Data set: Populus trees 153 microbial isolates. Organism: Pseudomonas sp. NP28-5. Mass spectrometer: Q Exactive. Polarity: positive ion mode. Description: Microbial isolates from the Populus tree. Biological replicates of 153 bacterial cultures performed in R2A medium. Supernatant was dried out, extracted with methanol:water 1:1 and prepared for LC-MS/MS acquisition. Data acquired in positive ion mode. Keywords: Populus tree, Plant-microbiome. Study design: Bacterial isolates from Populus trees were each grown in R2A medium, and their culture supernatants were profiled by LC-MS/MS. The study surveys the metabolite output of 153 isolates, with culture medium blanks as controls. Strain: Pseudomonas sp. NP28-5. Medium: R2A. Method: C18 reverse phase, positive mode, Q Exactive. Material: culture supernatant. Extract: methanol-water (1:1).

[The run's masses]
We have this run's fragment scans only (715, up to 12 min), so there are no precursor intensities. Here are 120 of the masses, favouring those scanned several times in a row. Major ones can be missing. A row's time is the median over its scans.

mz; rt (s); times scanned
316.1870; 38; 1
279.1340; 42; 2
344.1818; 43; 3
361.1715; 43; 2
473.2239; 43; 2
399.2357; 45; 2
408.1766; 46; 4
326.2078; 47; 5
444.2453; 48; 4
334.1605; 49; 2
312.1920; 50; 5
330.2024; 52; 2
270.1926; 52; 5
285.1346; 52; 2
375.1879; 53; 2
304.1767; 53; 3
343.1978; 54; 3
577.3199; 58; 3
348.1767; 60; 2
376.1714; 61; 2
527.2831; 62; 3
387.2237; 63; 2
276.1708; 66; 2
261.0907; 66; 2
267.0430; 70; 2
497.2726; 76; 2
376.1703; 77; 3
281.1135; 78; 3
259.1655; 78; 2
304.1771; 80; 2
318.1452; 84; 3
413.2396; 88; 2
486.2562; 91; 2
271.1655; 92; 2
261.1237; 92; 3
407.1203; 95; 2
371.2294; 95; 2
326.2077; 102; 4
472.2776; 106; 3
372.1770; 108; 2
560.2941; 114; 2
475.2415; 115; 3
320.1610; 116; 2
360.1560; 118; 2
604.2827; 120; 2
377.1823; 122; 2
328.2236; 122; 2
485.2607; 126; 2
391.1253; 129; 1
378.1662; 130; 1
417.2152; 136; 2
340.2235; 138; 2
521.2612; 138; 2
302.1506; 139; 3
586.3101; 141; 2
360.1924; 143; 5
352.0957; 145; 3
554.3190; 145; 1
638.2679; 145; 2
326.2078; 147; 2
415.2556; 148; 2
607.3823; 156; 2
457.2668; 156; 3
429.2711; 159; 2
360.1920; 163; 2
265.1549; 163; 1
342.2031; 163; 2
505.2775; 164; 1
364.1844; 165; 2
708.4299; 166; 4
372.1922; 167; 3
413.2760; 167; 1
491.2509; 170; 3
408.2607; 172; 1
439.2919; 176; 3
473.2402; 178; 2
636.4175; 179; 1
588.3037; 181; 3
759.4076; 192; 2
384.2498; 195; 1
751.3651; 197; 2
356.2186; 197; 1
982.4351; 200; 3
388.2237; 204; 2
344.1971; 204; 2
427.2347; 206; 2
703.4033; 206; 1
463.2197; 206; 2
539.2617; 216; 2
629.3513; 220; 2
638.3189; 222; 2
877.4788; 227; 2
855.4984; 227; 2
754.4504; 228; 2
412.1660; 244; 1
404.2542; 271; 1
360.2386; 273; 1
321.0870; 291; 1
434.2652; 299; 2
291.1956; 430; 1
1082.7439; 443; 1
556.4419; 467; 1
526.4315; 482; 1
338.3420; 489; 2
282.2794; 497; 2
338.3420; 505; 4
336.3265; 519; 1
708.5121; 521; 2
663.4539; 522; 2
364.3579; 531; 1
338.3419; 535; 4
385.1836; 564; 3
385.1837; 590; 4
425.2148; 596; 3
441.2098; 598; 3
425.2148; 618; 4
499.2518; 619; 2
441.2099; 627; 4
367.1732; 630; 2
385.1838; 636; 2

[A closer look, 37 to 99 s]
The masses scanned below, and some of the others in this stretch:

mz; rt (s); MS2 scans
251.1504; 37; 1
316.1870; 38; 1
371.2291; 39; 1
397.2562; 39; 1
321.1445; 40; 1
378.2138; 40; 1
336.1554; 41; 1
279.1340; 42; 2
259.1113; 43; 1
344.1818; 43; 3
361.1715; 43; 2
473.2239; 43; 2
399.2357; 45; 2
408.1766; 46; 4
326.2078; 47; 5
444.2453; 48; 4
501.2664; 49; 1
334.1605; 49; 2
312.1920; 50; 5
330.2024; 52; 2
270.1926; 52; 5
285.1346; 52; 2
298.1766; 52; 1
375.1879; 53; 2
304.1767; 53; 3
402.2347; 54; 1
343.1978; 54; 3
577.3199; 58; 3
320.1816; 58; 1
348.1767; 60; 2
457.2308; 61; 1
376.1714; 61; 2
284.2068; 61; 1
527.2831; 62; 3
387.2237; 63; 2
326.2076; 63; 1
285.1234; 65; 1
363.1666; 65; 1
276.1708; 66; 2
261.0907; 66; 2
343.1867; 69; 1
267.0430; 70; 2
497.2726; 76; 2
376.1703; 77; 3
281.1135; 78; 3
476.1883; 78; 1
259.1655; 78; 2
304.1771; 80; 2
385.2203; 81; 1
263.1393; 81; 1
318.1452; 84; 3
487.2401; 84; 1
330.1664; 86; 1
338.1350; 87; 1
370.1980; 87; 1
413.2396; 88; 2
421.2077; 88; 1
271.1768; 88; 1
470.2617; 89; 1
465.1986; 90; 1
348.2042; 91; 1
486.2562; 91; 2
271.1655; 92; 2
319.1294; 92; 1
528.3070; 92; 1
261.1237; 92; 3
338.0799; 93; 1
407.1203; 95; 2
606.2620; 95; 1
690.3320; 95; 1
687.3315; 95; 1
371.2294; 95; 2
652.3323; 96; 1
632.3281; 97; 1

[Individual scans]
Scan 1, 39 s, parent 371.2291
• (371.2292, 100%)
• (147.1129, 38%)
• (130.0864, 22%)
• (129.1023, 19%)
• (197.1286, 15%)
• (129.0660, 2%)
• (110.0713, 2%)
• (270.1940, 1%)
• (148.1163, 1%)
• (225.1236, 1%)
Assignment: Likely formula C17H30N4O5 ([M+H]+, ion C17H31N4O5+). Estimated probability 0.97.
Possible structures for C17H30N4O5 [M+H]+ (probability):
Pyroglutamylisoleucyllysine, CCC(C)C(NC(=O)C1CCC(=O)N1)C(=O)NC(CCCCN)C(=O)O (24%)
PyroGlu-Leu-Lys, CC(C)CC(NC(=O)C1CCC(=O)N1)C(=O)NC(CCCCN)C(=O)O (18%)
not listed (58%)
Fragment ions:
m/z 110.0713 C5H8N3+
m/z 129.0660 C5H9N2O2+
m/z 130.0864 C6H12NO2+
m/z 147.1129 C6H15N2O2+
m/z 197.1286 C10H17N2O2+
m/z 371.2292 precursor

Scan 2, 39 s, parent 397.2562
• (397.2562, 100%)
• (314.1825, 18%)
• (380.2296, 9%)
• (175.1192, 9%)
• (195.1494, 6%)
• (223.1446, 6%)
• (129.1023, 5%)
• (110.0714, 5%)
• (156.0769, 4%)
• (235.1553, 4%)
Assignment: Likely formula C18H32N6O4 ([M+H]+, ion C18H33N6O4+). Estimated probability 0.72.
Fragment ions:
m/z 110.0714 C5H8N3+
m/z 156.0769 C6H10N3O2+
m/z 175.1192 C6H15N4O2+
m/z 195.1494 C11H19N2O+
m/z 223.1446 C12H19N2O2+
m/z 235.1553 C12H19N4O+
m/z 314.1825 C13H24N5O4+ loss of C5H9N
m/z 380.2296 C18H30N5O4+ loss of NH3
m/z 397.2562 precursor

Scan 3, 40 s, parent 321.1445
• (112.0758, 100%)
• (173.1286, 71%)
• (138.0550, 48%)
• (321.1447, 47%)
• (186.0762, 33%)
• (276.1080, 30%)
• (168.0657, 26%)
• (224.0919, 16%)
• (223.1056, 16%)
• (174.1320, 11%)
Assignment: Likely formula C16H20N2O5 ([M+H]+, ion C16H21N2O5+). Estimated probability 0.96.
Fragment ions:
m/z 112.0758 C6H10NO+
m/z 138.0550 C7H8NO2+
m/z 168.0657 C8H10NO3+
m/z 173.1286 C8H17N2O2+
m/z 186.0762 C8H12NO4+
m/z 224.0919 C11H14NO4+ loss of C5H7NO
m/z 321.1447 precursor

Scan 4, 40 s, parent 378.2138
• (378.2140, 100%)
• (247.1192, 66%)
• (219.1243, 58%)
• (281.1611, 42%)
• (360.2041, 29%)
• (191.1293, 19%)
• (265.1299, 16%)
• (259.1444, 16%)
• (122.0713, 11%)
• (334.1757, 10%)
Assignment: Tentative composition C18H28N5O4+. Estimated probability 0.89.
Fragment ions:
m/z 122.0713 C6H8N3+
m/z 191.1293 C10H15N4+
m/z 219.1243 C11H15N4O+
m/z 247.1192 C12H15N4O2+
m/z 259.1444 C15H19N2O2+
m/z 265.1299 C12H17N4O3+
m/z 281.1611 C13H21N4O3+ loss of C5H7NO
m/z 334.1757 C17H24N3O4+ loss of CH4N2
m/z 360.2041 C18H26N5O3+ loss of H2O
m/z 378.2140 precursor

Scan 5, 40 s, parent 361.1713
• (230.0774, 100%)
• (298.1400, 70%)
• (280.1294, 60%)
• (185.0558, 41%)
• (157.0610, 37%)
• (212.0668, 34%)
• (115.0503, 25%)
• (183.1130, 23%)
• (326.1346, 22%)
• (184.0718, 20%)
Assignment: Likely formula C14H24N4O7 ([M+H]+, ion C14H25N4O7+). Estimated probability 0.99.
Fragment ions:
m/z 115.0503 C4H7N2O2+
m/z 157.0610 C6H9N2O3+
m/z 183.1130 C9H15N2O2+
m/z 184.0718 C7H10N3O3+
m/z 185.0558 C7H9N2O4+
m/z 212.0668 C8H10N3O4+
m/z 230.0774 C8H12N3O5+
m/z 280.1294 C13H18N3O4+
m/z 298.1400 C13H20N3O5+ loss of CH5NO2
m/z 326.1346 C14H20N3O6+ loss of H2O + NH3

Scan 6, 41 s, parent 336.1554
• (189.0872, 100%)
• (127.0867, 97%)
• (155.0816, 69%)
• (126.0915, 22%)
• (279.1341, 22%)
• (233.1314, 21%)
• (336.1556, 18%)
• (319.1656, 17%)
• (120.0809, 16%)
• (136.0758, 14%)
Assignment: Likely formula C16H21N3O5 ([M+H]+, ion C16H22N3O5+). Estimated probability 0.99.
Fragment ions:
m/z 120.0809 C8H10N+
m/z 126.0915 C7H12NO+
m/z 127.0867 C6H11N2O+
m/z 136.0758 C8H10NO+
m/z 155.0816 C7H11N2O2+
m/z 189.0872 C7H13N2O4+
m/z 279.1341 C14H19N2O4+ loss of C2H3NO
m/z 336.1556 precursor

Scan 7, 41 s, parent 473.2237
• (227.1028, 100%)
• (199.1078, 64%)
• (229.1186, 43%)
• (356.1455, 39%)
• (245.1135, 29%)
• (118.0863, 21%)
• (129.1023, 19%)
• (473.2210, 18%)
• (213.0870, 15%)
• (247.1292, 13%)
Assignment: Likely formula C20H32N4O9 ([M+H]+, ion C20H33N4O9+). Estimated probability 0.96.
Fragment ions:
m/z 118.0863 C5H12NO2+
m/z 199.1078 C9H15N2O3+
m/z 213.0870 C9H13N2O4+
m/z 227.1028 C10H15N2O4+
m/z 229.1186 C10H17N2O4+
m/z 245.1135 C10H17N2O5+
m/z 247.1292 C10H19N2O5+
m/z 356.1455 C15H22N3O7+
m/z 473.2210 precursor

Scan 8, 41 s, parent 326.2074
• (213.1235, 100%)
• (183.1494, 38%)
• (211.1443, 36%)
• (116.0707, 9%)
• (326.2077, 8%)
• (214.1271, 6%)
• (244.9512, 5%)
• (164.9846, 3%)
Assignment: Likely formula C16H27N3O4 ([M+H]+, ion C16H28N3O4+). Estimated probability 1.00. Class: Polypeptides.
Possible structures for C16H27N3O4 [M+H]+ (probability):
Ile-Pro-Pro, CCC(C)C(N)C(=O)N1CCCC1C(=O)N1CCCC1C(=O)O (47%)
Leu-Pro-Pro, CC(C)CC(N)C(=O)N1CCCC1C(=O)N1CCCC1C(=O)O (32%)
not listed (21%)
Fragment ions:
m/z 116.0707 C5H10NO2+
m/z 183.1494 C10H19N2O+
m/z 211.1443 C11H19N2O2+
m/z 213.1235 C10H17N2O3+
m/z 326.2077 precursor

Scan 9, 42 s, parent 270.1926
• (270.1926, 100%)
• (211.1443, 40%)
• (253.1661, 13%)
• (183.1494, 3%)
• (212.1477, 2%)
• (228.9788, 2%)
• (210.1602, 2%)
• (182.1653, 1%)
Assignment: Likely formula C12H23N5O2 ([M+H]+, ion C12H24N5O2+). Estimated probability 0.99.
Possible structures for C12H23N5O2 [M+H]+ (probability):
cyclo(L-Leu-Arg), CC(C)CC1NC(=O)C(CCCNC(=N)N)NC1=O (42%)
CCC(C)C1NC(=O)C(CCCNC(=N)N)NC1=O (in silico) (4%)
not listed (54%)
Fragment ions:
m/z 183.1494 C10H19N2O+ loss of C2H5N3O
m/z 210.1602 C11H20N3O+ loss of CH4N2O
m/z 211.1443 C11H19N2O2+ loss of CH5N3
m/z 253.1661 C12H21N4O2+ loss of NH3
m/z 270.1926 precursor

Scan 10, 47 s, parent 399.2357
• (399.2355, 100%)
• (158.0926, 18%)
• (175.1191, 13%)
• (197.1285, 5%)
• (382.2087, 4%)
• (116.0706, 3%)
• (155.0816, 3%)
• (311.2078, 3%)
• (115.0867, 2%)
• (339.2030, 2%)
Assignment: Likely formula C17H30N6O5 ([M+H]+, ion C17H31N6O5+). Estimated probability 0.99.
Fragment ions:
m/z 115.0867 C5H11N2O+
m/z 116.0706 C5H10NO2+
m/z 155.0816 C7H11N2O2+
m/z 158.0926 C6H12N3O2+
m/z 175.1191 C6H15N4O2+
m/z 197.1285 C10H17N2O2+
m/z 311.2078 C15H27N4O3+ loss of C2H4N2O2
m/z 339.2030 C16H27N4O4+ loss of CH4N2O
m/z 382.2087 C17H28N5O5+ loss of NH3
m/z 399.2355 precursor

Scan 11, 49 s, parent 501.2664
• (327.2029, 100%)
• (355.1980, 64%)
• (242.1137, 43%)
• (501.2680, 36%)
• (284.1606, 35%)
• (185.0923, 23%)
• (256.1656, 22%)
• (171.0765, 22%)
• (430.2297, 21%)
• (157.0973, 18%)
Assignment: Likely formula C21H36N6O8 ([M+H]+, ion C21H37N6O8+). Estimated probability 0.95.
Fragment ions:
m/z 157.0973 C7H13N2O2+
m/z 171.0765 C7H11N2O3+
m/z 185.0923 C8H13N2O3+
m/z 242.1137 C10H16N3O4+
m/z 256.1656 C12H22N3O3+
m/z 284.1606 C13H22N3O4+
m/z 355.1980 C16H27N4O5+
m/z 430.2297 C18H32N5O7+ loss of C3H5NO
m/z 501.2680 precursor

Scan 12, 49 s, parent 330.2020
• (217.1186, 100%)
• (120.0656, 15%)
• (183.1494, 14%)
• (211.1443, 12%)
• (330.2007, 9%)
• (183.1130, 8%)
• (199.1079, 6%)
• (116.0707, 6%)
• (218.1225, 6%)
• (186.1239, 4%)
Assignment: Likely formula C15H27N3O5 ([M+H]+, ion C15H28N3O5+). Estimated probability 0.96. Class: Carboxylic acids and derivatives.
Fragment ions:
m/z 116.0707 C5H10NO2+
m/z 120.0656 C4H10NO3+
m/z 183.1130 C9H15N2O2+
m/z 183.1494 C10H19N2O+
m/z 186.1239 C8H16N3O2+
m/z 199.1079 C9H15N2O3+
m/z 211.1443 C11H19N2O2+
m/z 217.1186 C9H17N2O4+
m/z 330.2007 precursor

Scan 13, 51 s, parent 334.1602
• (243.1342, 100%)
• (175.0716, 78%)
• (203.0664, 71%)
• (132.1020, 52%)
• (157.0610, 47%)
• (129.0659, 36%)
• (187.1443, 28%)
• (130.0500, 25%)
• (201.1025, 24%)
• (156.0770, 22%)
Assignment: Likely formula C13H23N3O7 ([M+H]+, ion C13H24N3O7+). Estimated probability 0.99.
Fragment ions:
m/z 129.0659 C5H9N2O2+
m/z 130.0500 C5H8NO3+
m/z 132.1020 C6H14NO2+
m/z 156.0770 C6H10N3O2+
m/z 157.0610 C6H9N2O3+
m/z 175.0716 C6H11N2O4+
m/z 187.1443 C9H19N2O2+
m/z 201.1025 C12H13N2O+
m/z 203.0664 C7H11N2O5+
m/z 243.1342 C11H19N2O4+ loss of C2H5NO3

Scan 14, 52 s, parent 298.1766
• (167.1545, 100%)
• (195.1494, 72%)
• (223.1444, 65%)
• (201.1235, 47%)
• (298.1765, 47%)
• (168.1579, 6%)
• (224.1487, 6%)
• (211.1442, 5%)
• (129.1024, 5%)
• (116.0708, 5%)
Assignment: Tentative composition C14H24N3O4+. Estimated probability 0.52.
Fragment ions:
m/z 116.0708 C5H10NO2+
m/z 167.1545 C10H19N2+
m/z 195.1494 C11H19N2O+
m/z 201.1235 C9H17N2O3+ loss of C5H7NO
m/z 211.1442 C11H19N2O2+ loss of C3H5NO2
m/z 223.1444 C12H19N2O2+ loss of C2H5NO2
m/z 298.1765 precursor

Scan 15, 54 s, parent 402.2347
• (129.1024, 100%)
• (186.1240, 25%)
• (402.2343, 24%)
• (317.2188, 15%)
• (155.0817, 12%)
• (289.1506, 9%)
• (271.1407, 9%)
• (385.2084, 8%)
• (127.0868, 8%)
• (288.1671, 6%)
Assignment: Likely formula C17H31N5O6 ([M+H]+, ion C17H32N5O6+). Estimated probability 0.96.
Fragment ions:
m/z 127.0868 C6H11N2O+
m/z 155.0817 C7H11N2O2+
m/z 186.1240 C8H16N3O2+
m/z 271.1407 C11H19N4O4+
m/z 288.1671 C11H22N5O4+
m/z 289.1506 C11H21N4O5+
m/z 317.2188 C14H29N4O4+ loss of C3H3NO2
m/z 385.2084 C17H29N4O6+ loss of NH3
m/z 402.2343 precursor

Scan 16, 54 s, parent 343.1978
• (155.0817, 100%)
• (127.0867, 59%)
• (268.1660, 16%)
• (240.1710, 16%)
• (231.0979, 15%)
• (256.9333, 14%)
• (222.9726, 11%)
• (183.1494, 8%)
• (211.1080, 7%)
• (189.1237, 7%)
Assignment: Likely formula C15H26N4O5 ([M+H]+, ion C15H27N4O5+). Estimated probability 0.98. Class: Polypeptides.
Fragment ions:
m/z 127.0867 C6H11N2O+
m/z 155.0817 C7H11N2O2+
m/z 183.1494 C10H19N2O+
m/z 189.1237 C8H17N2O3+
m/z 211.1080 C10H15N2O3+
m/z 231.0979 C9H15N2O5+
m/z 240.1710 C12H22N3O2+
m/z 268.1660 C13H22N3O3+ loss of C2H5NO2

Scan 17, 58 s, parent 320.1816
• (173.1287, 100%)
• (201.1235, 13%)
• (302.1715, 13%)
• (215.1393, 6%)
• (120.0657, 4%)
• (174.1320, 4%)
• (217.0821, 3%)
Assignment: Likely formula C13H25N3O6 ([M+H]+, ion C13H26N3O6+). Estimated probability 1.00.
Possible structures for C13H25N3O6 [M+H]+ (probability):
Ser-Leu-Thr, CC(C)CC(NC(=O)C(N)CO)C(=O)NC(C(=O)O)C(C)O (6%)
Ser-Ile-Thr, CCC(C)C(NC(=O)C(N)CO)C(=O)NC(C(=O)O)C(C)O (4%)
not listed (90%)
Fragment ions:
m/z 173.1287 C8H17N2O2+
m/z 201.1235 C9H17N2O3+
m/z 215.1393 C10H19N2O3+
m/z 302.1715 C13H24N3O5+ loss of H2O

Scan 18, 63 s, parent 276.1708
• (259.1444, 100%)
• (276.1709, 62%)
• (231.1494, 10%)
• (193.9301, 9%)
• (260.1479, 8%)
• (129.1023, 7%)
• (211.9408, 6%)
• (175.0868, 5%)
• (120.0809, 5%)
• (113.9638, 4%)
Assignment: Likely formula C15H21N3O2 ([M+H]+, ion C15H22N3O2+). Estimated probability 0.70. Class: Carboxylic acids and derivatives.
Possible structures for C15H21N3O2 [M+H]+ (probability):
3-(4-aminobutyl)-6-benzylpiperazine-2,5-dione, NCCCCC1NC(=O)C(Cc2ccccc2)NC1=O (39%)
not listed (61%)
Fragment ions:
m/z 120.0809 C8H10N+
m/z 175.0868 C10H11N2O+
m/z 231.1494 C14H19N2O+ loss of CH3NO
m/z 259.1444 C15H19N2O2+ loss of NH3
m/z 276.1709 precursor

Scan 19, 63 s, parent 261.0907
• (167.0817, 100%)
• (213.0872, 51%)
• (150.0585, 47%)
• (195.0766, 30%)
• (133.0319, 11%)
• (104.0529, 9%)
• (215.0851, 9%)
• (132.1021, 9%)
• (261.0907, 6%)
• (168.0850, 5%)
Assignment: C10H16N2O4S, [M+H]+: PyroGlu-Met or an isomer (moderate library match). CSCCC(NC(=O)C1CCC(=O)N1)C(=O)O.
Fragment ions:
m/z 104.0529 C4H10NS+
m/z 132.1021 C6H14NO2+
m/z 133.0319 C5H9O2S+
m/z 150.0585 C5H12NO2S+
m/z 167.0817 C8H11N2O2+ loss of C2H6O2S
m/z 195.0766 C9H11N2O3+
m/z 213.0872 C9H13N2O4+ loss of CH4S
m/z 215.0851 C9H15N2O2S+ loss of CH2O2
m/z 261.0907 precursor

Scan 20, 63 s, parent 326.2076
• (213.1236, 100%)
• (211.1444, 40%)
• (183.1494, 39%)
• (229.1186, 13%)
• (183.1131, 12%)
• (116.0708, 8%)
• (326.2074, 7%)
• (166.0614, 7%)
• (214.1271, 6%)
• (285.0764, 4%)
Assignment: Likely formula C16H27N3O4 ([M+H]+, ion C16H28N3O4+). Estimated probability 0.98. Class: Polypeptides.
Possible structures for C16H27N3O4 [M+H]+ (probability):
Ile-Pro-Pro, CCC(C)C(N)C(=O)N1CCCC1C(=O)N1CCCC1C(=O)O (47%)
Leu-Pro-Pro, CC(C)CC(N)C(=O)N1CCCC1C(=O)N1CCCC1C(=O)O (32%)
not listed (21%)
Fragment ions:
m/z 116.0708 C5H10NO2+
m/z 166.0614 C7H8N3O2+
m/z 183.1131 C9H15N2O2+
m/z 183.1494 C10H19N2O+
m/z 211.1444 C11H19N2O2+
m/z 213.1236 C10H17N2O3+
m/z 229.1186 C10H17N2O4+ loss of C6H11N
m/z 326.2074 precursor

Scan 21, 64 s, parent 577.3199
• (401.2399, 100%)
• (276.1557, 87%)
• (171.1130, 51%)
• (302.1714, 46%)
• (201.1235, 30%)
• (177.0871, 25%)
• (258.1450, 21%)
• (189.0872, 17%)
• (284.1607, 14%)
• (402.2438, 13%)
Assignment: Likely formula C24H44N6O10 ([M+H]+, ion C24H45N6O10+). Estimated probability 1.00.
Fragment ions:
m/z 171.1130 C8H15N2O2+
m/z 177.0871 C6H13N2O4+
m/z 189.0872 C7H13N2O4+
m/z 201.1235 C9H17N2O3+
m/z 258.1450 C11H20N3O4+
m/z 276.1557 C11H22N3O5+
m/z 284.1607 C13H22N3O4+
m/z 302.1714 C13H24N3O5+

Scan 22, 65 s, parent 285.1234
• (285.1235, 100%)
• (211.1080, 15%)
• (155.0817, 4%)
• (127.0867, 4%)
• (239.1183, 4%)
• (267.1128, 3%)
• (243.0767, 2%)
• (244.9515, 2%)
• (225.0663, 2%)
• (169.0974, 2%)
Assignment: Likely formula C16H16N2O3 ([M+H]+, ion C16H17N2O3+).

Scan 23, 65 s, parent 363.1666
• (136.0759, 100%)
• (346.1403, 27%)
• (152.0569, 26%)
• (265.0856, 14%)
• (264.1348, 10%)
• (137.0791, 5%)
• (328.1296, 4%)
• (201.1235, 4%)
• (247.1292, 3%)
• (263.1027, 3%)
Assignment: Tentative composition C17H23N4O5+. Estimated probability 0.65.
Fragment ions:
m/z 136.0759 C8H10NO+
m/z 264.1348 C13H18N3O3+ loss of C4H5NO2
m/z 265.0856 C15H11N3O2+•
m/z 328.1296 C17H18N3O4+ loss of H2O + NH3
m/z 346.1403 C17H20N3O5+ loss of NH3

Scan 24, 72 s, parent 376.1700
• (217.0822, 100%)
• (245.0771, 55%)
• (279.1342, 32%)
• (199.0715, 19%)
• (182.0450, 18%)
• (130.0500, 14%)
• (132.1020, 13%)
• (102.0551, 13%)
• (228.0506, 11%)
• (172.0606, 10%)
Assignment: Likely formula C15H25N3O8 ([M+H]+, ion C15H26N3O8+). Estimated probability 0.98.
Fragment ions:
m/z 102.0551 C4H8NO2+
m/z 130.0500 C5H8NO3+
m/z 132.1020 C6H14NO2+
m/z 172.0606 C7H10NO4+
m/z 182.0450 C8H8NO4+
m/z 199.0715 C8H11N2O4+
m/z 217.0822 C8H13N2O5+
m/z 228.0506 C9H10NO6+
m/z 245.0771 C9H13N2O6+
m/z 279.1342 C14H19N2O4+

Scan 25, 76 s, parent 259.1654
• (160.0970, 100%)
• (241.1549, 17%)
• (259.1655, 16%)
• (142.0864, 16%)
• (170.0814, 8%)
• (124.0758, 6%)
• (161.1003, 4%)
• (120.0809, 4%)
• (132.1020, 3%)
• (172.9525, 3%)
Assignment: Likely formula C12H22N2O4 ([M+H]+, ion C12H23N2O4+). Estimated probability 0.98.
Fragment ions:
m/z 124.0758 C7H10NO+
m/z 142.0864 C7H12NO2+
m/z 160.0970 C7H14NO3+ loss of C5H9NO
m/z 170.0814 C8H12NO3+ loss of C4H11NO
m/z 241.1549 C12H21N2O3+ loss of H2O
m/z 259.1655 precursor

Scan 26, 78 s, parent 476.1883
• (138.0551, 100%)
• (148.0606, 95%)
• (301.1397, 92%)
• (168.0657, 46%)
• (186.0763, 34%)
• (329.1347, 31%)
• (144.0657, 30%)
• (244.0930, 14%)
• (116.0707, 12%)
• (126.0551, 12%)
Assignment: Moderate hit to (anNAM)-Ae, CC(=O)NC1C2OCC(O2)C(O)C1OC(C)C(=O)NC(C)C(=O)NC(CCC(=O)O)C(=O)O; C19H29N3O11 as [M+H]+. The formula is firmer than the structure.
Fragment ions:
m/z 116.0707 C5H10NO2+
m/z 126.0551 C6H8NO2+
m/z 138.0551 C7H8NO2+
m/z 144.0657 C6H10NO3+
m/z 148.0606 C5H10NO4+
m/z 168.0657 C8H10NO3+
m/z 186.0763 C8H12NO4+
m/z 301.1397 C13H21N2O6+
m/z 329.1347 C14H21N2O7+

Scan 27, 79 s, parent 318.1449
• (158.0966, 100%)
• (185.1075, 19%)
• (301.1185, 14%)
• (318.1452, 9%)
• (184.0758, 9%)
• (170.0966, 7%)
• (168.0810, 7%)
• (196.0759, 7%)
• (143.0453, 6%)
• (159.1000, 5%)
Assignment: Likely formula C16H19N3O4 ([M+H]+, ion C16H20N3O4+). Estimated probability 1.00. Class: Harmala alkaloids.
Possible structures for C16H19N3O4 [M+H]+ (probability):
CC1NC(C(=O)NC(CO)C(=O)O)Cc2c1[nH]c1ccccc21 (in silico) (14%)
not listed (86%)
Fragment ions:
m/z 143.0453 C5H7N2O3+
m/z 158.0966 C11H12N+
m/z 168.0810 C12H10N+
m/z 170.0966 C12H12N+
m/z 184.0758 C12H10NO+
m/z 185.1075 C12H13N2+
m/z 196.0759 C13H10NO+
m/z 301.1185 C16H17N2O4+ loss of NH3
m/z 318.1452 precursor

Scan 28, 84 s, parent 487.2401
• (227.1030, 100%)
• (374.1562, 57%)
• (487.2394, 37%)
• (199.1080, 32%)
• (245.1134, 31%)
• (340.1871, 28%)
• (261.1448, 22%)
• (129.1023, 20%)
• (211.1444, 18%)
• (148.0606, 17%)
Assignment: Likely formula C21H34N4O9 ([M+H]+, ion C21H35N4O9+). Estimated probability 0.99. Class: Polypeptides.
Fragment ions:
m/z 148.0606 C5H10NO4+
m/z 199.1080 C9H15N2O3+
m/z 211.1444 C11H19N2O2+
m/z 227.1030 C10H15N2O4+
m/z 245.1134 C10H17N2O5+
m/z 261.1448 C11H21N2O5+
m/z 340.1871 C16H26N3O5+
m/z 374.1562 C15H24N3O8+
m/z 487.2394 precursor

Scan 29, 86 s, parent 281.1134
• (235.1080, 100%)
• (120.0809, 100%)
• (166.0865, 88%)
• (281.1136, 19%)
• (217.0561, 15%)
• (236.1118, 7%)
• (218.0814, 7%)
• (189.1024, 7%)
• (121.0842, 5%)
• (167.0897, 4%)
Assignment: [M+H]+ of C13H16N2O5. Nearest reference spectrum Asp-Phe, NC(CC(=O)O)C(=O)NC(Cc1ccccc1)C(=O)O; the fit is partial, so an isomer is as likely.
Fragment ions:
m/z 120.0809 C8H10N+
m/z 166.0865 C9H12NO2+
m/z 235.1080 C12H15N2O3+ loss of CH2O2
m/z 281.1136 precursor

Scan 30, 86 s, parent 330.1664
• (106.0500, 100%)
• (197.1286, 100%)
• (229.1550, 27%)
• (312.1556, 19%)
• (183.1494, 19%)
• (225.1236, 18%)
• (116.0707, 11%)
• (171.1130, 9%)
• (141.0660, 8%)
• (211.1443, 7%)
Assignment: Likely formula C14H23N3O6 ([M+H]+, ion C14H24N3O6+). Estimated probability 0.88.
Fragment ions:
m/z 106.0500 C3H8NO3+
m/z 116.0707 C5H10NO2+
m/z 141.0660 C6H9N2O2+
m/z 171.1130 C8H15N2O2+
m/z 183.1494 C10H19N2O+
m/z 197.1286 C10H17N2O2+
m/z 211.1443 C11H19N2O2+
m/z 225.1236 C11H17N2O3+
m/z 229.1550 C11H21N2O3+
m/z 312.1556 C14H22N3O5+ loss of H2O

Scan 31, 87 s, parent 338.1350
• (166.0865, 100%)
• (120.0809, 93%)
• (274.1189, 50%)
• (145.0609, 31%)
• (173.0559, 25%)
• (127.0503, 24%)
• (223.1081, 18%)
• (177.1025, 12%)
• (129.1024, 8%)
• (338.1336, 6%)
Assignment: Ion formula C15H20N3O6+; adduct and structure open. Estimated probability 1.00.
Fragment ions:
m/z 120.0809 C8H10N+
m/z 127.0503 C5H7N2O2+
m/z 145.0609 C5H9N2O3+
m/z 166.0865 C9H12NO2+
m/z 173.0559 C6H9N2O4+
m/z 177.1025 C10H13N2O+
m/z 223.1081 C11H15N2O3+
m/z 274.1189 C14H16N3O3+ loss of CH2O2 + H2O
m/z 338.1336 precursor

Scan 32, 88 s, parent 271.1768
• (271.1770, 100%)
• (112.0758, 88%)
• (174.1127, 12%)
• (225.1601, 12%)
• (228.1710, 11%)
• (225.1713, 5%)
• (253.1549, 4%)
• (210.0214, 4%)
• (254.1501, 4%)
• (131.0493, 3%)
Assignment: Tentative composition C12H23N4O3+. Estimated probability 0.59.
Fragment ions:
m/z 112.0758 C6H10NO+
m/z 174.1127 C8H16NO3+ loss of C4H7N3
m/z 225.1713 C11H21N4O+ loss of CH2O2
m/z 228.1710 C11H22N3O2+ loss of HNCO
m/z 254.1501 C12H20N3O3+ loss of NH3
m/z 271.1770 precursor

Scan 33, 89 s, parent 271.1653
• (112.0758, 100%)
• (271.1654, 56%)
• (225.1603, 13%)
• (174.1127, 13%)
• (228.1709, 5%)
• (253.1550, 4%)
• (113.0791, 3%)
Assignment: Likely formula C13H22N2O4 ([M+H]+, ion C13H23N2O4+). Estimated probability 0.98.
Fragment ions:
m/z 112.0758 C6H10NO+
m/z 174.1127 C8H16NO3+ loss of C5H7NO
m/z 225.1603 C12H21N2O2+ loss of CH2O2
m/z 271.1654 precursor

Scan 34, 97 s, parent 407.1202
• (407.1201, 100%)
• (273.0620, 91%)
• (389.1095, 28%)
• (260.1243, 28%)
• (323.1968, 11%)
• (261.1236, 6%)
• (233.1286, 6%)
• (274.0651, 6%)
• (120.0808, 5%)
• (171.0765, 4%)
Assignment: Likely formula C17H18N4O8 ([M+H]+, ion C17H19N4O8+). Estimated probability 0.94. Class: Pteridines and derivatives.
Fragment ions:
m/z 120.0808 C8H10N+
m/z 171.0765 C7H11N2O3+
m/z 233.1286 C13H17N2O2+
m/z 261.1236 C14H17N2O3+
m/z 273.0620 C12H9N4O4+
m/z 389.1095 C17H17N4O7+ loss of H2O
m/z 407.1201 precursor

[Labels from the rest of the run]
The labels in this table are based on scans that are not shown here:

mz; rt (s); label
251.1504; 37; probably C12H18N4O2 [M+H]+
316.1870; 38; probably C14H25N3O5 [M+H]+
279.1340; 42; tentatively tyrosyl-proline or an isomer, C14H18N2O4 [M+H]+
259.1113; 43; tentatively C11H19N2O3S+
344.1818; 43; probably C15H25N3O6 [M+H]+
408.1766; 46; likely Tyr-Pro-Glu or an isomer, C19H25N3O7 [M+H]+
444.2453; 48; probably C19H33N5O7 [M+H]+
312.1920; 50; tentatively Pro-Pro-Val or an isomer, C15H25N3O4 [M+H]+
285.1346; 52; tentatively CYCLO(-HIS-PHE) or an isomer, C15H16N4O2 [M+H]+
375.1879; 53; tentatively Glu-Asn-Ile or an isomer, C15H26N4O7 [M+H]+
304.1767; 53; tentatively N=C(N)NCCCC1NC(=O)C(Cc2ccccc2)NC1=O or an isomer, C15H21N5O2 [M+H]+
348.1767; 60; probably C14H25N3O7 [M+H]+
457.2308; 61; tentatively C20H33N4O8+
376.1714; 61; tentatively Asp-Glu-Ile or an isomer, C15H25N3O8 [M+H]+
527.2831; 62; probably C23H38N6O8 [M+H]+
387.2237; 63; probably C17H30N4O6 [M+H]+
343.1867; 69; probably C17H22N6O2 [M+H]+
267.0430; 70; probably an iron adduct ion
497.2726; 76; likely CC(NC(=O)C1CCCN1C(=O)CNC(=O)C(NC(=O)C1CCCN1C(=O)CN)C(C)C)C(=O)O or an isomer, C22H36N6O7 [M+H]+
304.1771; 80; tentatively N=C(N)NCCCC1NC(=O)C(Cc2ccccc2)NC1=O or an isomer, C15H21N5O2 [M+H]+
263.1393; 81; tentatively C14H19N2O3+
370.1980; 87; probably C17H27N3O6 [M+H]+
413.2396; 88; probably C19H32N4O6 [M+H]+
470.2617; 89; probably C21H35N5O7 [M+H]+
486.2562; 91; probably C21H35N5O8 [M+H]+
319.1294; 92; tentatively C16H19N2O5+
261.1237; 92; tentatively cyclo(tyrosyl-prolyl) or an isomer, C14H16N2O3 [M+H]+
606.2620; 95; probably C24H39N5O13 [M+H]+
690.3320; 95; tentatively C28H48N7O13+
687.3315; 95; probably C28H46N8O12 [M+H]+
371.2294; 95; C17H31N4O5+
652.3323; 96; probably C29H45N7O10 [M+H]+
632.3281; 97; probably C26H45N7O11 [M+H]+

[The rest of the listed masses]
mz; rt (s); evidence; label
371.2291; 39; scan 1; probably C17H30N4O5 [M+H]+
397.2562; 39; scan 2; probably C18H32N6O4 [M+H]+
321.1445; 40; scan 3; probably C16H20N2O5 [M+H]+
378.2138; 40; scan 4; tentatively C18H28N5O4+
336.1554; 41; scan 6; probably C16H21N3O5 [M+H]+
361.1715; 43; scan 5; probably C14H24N4O7 [M+H]+
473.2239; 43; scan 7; probably C20H32N4O9 [M+H]+
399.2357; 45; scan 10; probably C17H30N6O5 [M+H]+
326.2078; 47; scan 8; probably C16H27N3O4 [M+H]+
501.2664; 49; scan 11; probably C21H36N6O8 [M+H]+
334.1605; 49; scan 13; probably C13H23N3O7 [M+H]+
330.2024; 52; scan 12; probably C15H27N3O5 [M+H]+
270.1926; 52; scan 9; probably C12H23N5O2 [M+H]+
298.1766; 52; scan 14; tentatively C14H24N3O4+
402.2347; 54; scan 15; probably C17H31N5O6 [M+H]+
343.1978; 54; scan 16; probably C15H26N4O5 [M+H]+
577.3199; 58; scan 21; probably C24H44N6O10 [M+H]+
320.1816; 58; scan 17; probably C13H25N3O6 [M+H]+
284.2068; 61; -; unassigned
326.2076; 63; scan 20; probably C16H27N3O4 [M+H]+
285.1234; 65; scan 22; probably C16H16N2O3 [M+H]+
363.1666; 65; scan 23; tentatively C17H23N4O5+
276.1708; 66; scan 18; probably C15H21N3O2 [M+H]+
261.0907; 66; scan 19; tentatively PyroGlu-Met or an isomer, C10H16N2O4S [M+H]+
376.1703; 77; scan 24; probably C15H25N3O8 [M+H]+
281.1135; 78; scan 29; tentatively Asp-Phe or an isomer, C13H16N2O5 [M+H]+
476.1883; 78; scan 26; tentatively (anNAM)-Ae or an isomer, C19H29N3O11 [M+H]+
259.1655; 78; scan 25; probably C12H22N2O4 [M+H]+
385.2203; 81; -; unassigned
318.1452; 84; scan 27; probably C16H19N3O4 [M+H]+
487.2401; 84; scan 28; probably C21H34N4O9 [M+H]+
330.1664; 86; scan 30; probably C14H23N3O6 [M+H]+
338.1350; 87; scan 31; C15H20N3O6+
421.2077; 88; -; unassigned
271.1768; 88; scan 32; tentatively C12H23N4O3+
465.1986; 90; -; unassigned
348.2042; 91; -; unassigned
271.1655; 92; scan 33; probably C13H22N2O4 [M+H]+
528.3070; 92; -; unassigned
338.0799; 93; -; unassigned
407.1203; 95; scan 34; probably C17H18N4O8 [M+H]+